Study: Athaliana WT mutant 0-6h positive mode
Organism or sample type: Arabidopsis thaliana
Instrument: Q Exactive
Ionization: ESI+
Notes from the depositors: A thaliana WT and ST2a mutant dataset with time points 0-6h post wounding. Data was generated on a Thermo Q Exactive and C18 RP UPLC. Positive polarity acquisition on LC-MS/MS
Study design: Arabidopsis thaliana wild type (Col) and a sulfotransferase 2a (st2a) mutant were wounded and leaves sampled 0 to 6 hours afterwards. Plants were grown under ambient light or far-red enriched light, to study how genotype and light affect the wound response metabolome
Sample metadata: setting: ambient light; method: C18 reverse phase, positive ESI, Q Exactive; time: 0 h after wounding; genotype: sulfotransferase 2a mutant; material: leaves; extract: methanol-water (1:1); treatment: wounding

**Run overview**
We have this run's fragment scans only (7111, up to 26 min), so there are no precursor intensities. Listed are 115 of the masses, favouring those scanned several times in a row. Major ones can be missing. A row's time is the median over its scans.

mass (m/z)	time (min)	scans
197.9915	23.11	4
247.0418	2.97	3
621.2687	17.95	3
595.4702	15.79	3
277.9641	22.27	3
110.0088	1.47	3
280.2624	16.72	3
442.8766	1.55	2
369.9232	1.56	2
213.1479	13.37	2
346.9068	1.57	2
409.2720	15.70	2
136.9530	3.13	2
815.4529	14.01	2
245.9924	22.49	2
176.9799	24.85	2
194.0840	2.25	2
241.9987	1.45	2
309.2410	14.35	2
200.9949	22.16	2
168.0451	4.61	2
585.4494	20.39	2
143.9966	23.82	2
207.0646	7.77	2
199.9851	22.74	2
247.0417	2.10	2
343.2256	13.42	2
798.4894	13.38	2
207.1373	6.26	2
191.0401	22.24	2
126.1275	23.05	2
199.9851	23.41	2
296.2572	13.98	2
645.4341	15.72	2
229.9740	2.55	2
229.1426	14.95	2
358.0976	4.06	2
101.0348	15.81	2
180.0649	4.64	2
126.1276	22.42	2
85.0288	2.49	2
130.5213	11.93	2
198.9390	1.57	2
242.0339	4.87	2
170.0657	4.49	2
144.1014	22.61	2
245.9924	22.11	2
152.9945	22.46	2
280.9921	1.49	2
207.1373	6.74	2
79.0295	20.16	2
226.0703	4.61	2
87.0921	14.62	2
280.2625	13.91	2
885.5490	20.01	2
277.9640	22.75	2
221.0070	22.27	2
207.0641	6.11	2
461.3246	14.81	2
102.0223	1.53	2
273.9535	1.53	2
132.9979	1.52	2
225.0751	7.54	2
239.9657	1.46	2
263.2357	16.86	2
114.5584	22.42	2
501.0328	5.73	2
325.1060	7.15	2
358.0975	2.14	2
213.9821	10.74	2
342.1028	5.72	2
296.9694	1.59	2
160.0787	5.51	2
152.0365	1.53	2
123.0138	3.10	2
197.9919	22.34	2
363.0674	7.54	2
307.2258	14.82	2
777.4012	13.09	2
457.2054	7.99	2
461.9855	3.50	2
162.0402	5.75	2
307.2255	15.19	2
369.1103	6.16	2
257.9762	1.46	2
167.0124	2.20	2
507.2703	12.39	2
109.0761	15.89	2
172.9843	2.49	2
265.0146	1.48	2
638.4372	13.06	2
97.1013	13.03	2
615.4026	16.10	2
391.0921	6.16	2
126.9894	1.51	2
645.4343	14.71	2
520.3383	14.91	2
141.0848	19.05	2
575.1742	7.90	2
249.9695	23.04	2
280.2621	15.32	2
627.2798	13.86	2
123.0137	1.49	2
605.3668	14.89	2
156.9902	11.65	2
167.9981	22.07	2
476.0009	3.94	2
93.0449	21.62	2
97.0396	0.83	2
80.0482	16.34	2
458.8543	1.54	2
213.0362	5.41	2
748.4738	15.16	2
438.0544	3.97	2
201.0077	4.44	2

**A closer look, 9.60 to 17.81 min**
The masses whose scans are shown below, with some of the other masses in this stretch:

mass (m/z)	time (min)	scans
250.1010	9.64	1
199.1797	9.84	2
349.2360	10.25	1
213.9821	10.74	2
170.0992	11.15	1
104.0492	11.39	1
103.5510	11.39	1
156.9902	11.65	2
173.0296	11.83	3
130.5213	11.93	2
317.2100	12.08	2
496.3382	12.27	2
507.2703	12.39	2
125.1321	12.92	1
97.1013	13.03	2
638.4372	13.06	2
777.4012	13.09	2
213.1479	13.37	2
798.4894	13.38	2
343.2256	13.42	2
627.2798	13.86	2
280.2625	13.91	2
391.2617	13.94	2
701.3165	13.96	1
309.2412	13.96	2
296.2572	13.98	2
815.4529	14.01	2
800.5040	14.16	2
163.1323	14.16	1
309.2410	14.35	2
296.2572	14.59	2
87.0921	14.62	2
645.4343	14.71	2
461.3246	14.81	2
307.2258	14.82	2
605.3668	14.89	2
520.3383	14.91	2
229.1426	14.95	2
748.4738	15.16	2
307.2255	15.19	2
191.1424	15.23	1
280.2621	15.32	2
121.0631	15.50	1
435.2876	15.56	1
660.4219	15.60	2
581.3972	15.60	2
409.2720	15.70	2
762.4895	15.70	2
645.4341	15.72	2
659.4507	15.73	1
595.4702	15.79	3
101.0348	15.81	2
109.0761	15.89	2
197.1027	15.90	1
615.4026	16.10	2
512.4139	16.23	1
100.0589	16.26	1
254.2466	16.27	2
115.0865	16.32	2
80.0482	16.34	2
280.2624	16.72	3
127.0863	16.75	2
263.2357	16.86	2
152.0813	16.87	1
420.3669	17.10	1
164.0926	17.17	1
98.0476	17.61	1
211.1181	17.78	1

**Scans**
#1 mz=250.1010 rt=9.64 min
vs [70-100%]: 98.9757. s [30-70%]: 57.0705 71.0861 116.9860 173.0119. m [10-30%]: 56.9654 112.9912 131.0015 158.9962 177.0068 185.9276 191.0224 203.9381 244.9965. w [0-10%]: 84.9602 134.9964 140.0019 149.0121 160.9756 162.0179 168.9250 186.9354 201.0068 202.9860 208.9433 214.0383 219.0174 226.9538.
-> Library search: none. Formula: undetermined. Fragments with one fitting formula: 71.0861 C5H11+, 57.0705 C4H9+.

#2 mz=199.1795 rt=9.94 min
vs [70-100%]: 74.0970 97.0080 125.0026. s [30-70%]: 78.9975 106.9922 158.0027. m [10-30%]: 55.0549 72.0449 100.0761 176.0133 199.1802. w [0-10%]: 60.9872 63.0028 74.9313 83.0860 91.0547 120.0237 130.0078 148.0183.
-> Fragments: 100.0761 C5H10NO+, 74.0970 C4H12N+, 72.0449 C3H6NO+. C11H23N2O+; most likely C11H22N2O as [M+H]+. No structure assigned. Much of the strong signal is not assigned to this ion.

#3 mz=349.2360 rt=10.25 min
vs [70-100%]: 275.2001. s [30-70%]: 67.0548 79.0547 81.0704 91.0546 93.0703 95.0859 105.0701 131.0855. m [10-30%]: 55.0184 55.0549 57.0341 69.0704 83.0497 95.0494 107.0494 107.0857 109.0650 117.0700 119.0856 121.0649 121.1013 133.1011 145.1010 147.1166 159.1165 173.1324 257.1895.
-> Assigned product ions: 105.0701 C8H9+, 93.0703 C7H9+, 91.0546 C7H7+, 81.0704 C6H9+, 79.0547 C6H7+, 67.0548 C5H7+. The ion is C21H33O4+.
Candidates for C21H34O5 [M+H-H2O]+, with the chance of each:
- 0.21 CCC=CCC1C(=O)C=CC1CCCCCCCC(=O)OCC(O)CO
- 0.79 none of these

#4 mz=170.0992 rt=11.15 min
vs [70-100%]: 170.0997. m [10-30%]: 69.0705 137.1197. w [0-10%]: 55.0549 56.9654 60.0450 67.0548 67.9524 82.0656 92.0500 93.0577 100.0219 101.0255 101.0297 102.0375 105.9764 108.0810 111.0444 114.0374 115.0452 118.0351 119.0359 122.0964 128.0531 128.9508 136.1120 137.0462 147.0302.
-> C9H16NS+; most likely C9H15NS as [M+H]+. No structure assigned.

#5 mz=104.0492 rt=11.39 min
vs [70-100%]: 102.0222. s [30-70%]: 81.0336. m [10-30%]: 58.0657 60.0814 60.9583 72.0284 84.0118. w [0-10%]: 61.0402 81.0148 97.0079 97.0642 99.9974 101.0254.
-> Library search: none. Formula: undetermined.

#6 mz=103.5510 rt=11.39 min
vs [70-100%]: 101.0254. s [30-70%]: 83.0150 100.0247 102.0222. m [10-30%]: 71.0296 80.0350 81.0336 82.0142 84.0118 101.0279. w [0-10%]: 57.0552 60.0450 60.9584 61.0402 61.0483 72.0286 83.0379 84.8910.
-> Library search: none. Formula: undetermined.

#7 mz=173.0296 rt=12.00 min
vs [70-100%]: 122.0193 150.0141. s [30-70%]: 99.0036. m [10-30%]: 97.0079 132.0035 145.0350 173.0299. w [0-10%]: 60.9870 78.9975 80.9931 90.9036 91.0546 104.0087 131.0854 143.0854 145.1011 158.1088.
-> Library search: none. Formula: undetermined. Losses from the precursor: CO to 145.0350.

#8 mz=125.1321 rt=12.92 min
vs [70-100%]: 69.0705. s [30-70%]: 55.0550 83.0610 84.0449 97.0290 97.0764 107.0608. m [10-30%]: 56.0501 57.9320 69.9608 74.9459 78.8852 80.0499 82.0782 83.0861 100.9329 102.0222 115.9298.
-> Assigned product ions: 83.0861 C6H11+, 69.0705 C5H9+, 55.0550 C4H7+. The ion is C9H17+.

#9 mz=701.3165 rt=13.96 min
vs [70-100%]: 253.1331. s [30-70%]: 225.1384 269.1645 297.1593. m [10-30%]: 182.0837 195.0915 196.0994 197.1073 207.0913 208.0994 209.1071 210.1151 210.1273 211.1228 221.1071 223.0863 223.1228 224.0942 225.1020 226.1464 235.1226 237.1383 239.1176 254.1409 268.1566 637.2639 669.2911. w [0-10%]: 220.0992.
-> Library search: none. Formula: undetermined.

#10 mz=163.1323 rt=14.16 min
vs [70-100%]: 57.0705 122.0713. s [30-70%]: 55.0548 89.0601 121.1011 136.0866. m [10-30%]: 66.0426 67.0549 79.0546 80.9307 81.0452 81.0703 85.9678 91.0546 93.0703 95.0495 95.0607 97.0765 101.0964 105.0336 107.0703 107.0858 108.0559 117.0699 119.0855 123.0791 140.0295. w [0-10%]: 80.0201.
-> Assigned product ions: 89.0601 C4H9O2+, 57.0705 C4H9+. C8H19O3+; most likely C8H18O3 as [M+H]+. No structure assigned.

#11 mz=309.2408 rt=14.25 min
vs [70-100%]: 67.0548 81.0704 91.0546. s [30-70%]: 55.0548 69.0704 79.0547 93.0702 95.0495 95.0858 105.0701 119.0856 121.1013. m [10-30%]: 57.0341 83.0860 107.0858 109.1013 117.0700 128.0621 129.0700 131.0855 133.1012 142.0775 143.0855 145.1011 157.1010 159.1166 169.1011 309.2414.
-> Fragment formulas: 81.0704 C6H9+, 67.0548 C5H7+. A weak lead: MG 16:2, C19H34O4, [M+H-H2O]+.

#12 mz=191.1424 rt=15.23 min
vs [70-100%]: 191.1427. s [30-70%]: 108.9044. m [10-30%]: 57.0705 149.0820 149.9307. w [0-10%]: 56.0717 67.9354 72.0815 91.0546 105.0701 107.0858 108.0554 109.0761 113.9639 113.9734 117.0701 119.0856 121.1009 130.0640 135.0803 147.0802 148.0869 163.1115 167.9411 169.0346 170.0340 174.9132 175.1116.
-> Best ion formula, uncertain: C13H19O+.

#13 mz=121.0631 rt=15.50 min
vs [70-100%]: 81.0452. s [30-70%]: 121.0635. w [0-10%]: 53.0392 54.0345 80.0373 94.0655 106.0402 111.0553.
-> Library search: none. Formula: undetermined. Fragments with one fitting formula: 106.0402 C5H4N3+, 81.0452 C4H5N2+.

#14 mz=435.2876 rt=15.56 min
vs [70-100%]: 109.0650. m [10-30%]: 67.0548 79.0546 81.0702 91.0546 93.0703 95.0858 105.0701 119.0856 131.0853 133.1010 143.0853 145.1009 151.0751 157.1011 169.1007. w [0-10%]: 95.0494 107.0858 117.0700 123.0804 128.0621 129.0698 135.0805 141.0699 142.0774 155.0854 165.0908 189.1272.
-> Best ion formula, uncertain: C29H39O3+. A better scan would help confirm this.

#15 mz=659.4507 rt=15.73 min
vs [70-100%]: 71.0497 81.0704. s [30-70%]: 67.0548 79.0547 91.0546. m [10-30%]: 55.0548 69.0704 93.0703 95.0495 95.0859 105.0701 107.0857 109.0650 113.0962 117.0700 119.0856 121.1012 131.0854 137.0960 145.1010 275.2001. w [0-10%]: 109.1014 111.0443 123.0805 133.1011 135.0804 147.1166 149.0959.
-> Fragments: 105.0701 C8H9+, 91.0546 C7H7+, 81.0704 C6H9+, 79.0547 C6H7+, 71.0497 C4H7O+, 67.0548 C5H7+. Best ion formula, uncertain: C39H63O8+.

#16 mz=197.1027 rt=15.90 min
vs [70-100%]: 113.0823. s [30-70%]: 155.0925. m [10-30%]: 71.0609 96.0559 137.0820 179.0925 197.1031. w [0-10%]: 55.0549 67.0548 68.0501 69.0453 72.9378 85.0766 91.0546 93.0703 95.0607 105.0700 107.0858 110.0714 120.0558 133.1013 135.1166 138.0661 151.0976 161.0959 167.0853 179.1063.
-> C8H13N4O2+; most likely C8H12N4O2 as [M+H]+. No structure assigned.

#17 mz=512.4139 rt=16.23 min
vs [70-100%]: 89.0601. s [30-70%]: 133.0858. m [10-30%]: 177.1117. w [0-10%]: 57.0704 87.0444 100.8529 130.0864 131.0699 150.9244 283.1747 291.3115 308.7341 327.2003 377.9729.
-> Peaks explained: 177.1117 C8H17O4+, 133.0858 C6H13O3+, 89.0601 C4H9O2+, 87.0444 C4H7O2+. Tentatively Dodecylheptaglycol, CCCCCCCCCCCCOCCOCCOCCOCCOCCOCCOCCO or a related isomer (C26H54O8, [M+NH4]+). Class: Organooxygen compounds.
Candidates for C26H54O8 [M+NH4]+, with the chance of each:
- 0.34 Dodecylheptaglycol, CCCCCCCCCCCCOCCOCCOCCOCCOCCOCCOCCO
- 0.66 none of these

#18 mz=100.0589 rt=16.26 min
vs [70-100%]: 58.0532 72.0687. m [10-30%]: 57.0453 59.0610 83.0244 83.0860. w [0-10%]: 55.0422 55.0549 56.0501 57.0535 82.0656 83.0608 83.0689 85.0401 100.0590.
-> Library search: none. Formula: undetermined.

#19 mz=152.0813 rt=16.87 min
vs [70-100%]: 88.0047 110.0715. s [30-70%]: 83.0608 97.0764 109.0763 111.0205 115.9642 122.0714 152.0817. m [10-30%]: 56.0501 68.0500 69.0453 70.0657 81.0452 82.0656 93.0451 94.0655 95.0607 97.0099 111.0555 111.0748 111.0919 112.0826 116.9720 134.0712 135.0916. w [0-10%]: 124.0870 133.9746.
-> The ion is C7H10N3O+. This ion alone may not settle the call.

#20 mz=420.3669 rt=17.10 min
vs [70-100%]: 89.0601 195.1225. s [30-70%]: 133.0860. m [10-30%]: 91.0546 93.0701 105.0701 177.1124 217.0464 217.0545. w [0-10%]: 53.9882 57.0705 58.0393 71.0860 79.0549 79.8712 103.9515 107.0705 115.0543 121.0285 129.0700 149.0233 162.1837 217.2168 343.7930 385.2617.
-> The ion is C23H50NO5+. This ion alone may not settle the call.

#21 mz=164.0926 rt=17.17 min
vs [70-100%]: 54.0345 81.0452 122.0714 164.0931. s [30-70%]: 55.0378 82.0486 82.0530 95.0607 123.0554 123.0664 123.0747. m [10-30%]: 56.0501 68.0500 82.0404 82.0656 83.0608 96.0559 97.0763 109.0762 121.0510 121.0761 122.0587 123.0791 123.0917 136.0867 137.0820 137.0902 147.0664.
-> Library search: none. Tentative formulas, best first: C7H10N5+ 0.88. Top candidate: [M+H]+ of C7H9N5. Losses from the precursor: NH3 to 147.0664, HCN to 137.0820. Fragments with one fitting formula: 122.0714 C6H8N3+, 95.0607 C5H7N2+, 81.0452 C4H5N2+.

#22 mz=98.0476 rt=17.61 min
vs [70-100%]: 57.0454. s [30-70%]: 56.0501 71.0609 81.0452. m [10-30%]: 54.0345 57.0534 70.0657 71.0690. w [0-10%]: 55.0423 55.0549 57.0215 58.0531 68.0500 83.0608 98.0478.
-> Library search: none. Formula: undetermined. Fragments with one fitting formula: 81.0452 C4H5N2+, 57.0454 C2H5N2+, 56.0501 C3H6N+, 54.0345 C3H4N+.

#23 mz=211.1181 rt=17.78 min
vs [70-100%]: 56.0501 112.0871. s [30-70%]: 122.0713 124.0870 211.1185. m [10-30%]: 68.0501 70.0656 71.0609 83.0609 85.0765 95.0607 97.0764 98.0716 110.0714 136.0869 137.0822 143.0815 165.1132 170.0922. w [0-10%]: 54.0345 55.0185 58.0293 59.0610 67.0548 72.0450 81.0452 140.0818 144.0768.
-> The ion is C9H15N4O2+. This ion alone may not settle the call.

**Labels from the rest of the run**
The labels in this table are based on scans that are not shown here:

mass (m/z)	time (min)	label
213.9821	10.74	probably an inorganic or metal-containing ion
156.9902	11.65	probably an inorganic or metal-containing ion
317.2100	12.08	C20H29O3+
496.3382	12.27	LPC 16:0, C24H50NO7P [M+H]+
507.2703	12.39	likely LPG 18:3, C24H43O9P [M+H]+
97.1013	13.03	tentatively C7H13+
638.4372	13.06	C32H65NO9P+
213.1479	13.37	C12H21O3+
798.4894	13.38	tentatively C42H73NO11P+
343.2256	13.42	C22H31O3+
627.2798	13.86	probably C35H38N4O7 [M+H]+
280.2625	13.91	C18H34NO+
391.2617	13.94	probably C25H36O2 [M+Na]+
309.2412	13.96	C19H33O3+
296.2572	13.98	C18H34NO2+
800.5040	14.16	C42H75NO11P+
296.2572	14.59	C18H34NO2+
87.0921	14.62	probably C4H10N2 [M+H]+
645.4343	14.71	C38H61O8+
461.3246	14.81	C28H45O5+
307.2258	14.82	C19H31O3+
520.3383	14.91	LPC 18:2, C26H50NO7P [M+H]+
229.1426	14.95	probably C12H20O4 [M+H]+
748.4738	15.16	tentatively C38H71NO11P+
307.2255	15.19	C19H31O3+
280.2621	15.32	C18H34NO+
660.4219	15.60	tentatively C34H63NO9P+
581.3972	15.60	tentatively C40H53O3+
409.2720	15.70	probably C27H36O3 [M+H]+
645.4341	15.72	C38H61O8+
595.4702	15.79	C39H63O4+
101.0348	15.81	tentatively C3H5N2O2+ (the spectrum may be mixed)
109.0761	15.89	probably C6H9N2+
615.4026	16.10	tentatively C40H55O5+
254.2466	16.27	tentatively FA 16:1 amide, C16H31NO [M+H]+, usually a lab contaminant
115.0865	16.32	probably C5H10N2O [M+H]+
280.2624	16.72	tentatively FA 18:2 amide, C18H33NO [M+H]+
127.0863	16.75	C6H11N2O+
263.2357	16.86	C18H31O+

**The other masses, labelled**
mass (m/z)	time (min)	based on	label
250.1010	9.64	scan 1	unknown
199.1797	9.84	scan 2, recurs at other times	probably C11H22N2O [M+H]+ (the spectrum may be mixed) (perhaps background, or a peak's tail)
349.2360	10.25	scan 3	C21H33O4+
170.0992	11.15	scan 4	probably C9H15NS [M+H]+
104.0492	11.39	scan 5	unknown
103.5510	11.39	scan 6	unknown
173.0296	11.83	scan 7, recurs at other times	unknown (perhaps background, or a peak's tail)
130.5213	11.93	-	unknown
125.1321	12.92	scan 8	probably C9H17+
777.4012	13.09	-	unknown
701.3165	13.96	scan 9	unknown
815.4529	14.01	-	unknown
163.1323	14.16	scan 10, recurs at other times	probably C8H18O3 [M+H]+ (perhaps background, or a peak's tail)
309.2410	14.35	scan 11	tentatively MG 16:2, C19H34O4 [M+H-H2O]+
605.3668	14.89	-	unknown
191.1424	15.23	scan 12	tentatively C13H19O+
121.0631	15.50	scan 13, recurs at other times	unknown (perhaps background, or a peak's tail)
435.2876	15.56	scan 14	tentatively C29H39O3+
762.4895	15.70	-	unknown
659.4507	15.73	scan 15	tentatively C39H63O8+
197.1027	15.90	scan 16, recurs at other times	probably C8H12N4O2 [M+H]+ (perhaps background, or a peak's tail)
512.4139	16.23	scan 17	tentatively Dodecylheptaglycol or an isomer, C26H54O8 [M+NH4]+, usually a lab contaminant
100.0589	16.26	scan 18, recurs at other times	unknown (perhaps background, or a peak's tail)
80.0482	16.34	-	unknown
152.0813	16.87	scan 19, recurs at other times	probably C7H10N3O+ (perhaps background, or a peak's tail)
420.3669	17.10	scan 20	probably C23H50NO5+
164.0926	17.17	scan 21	unknown
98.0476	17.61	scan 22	unknown
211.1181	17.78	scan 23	probably C9H15N4O2+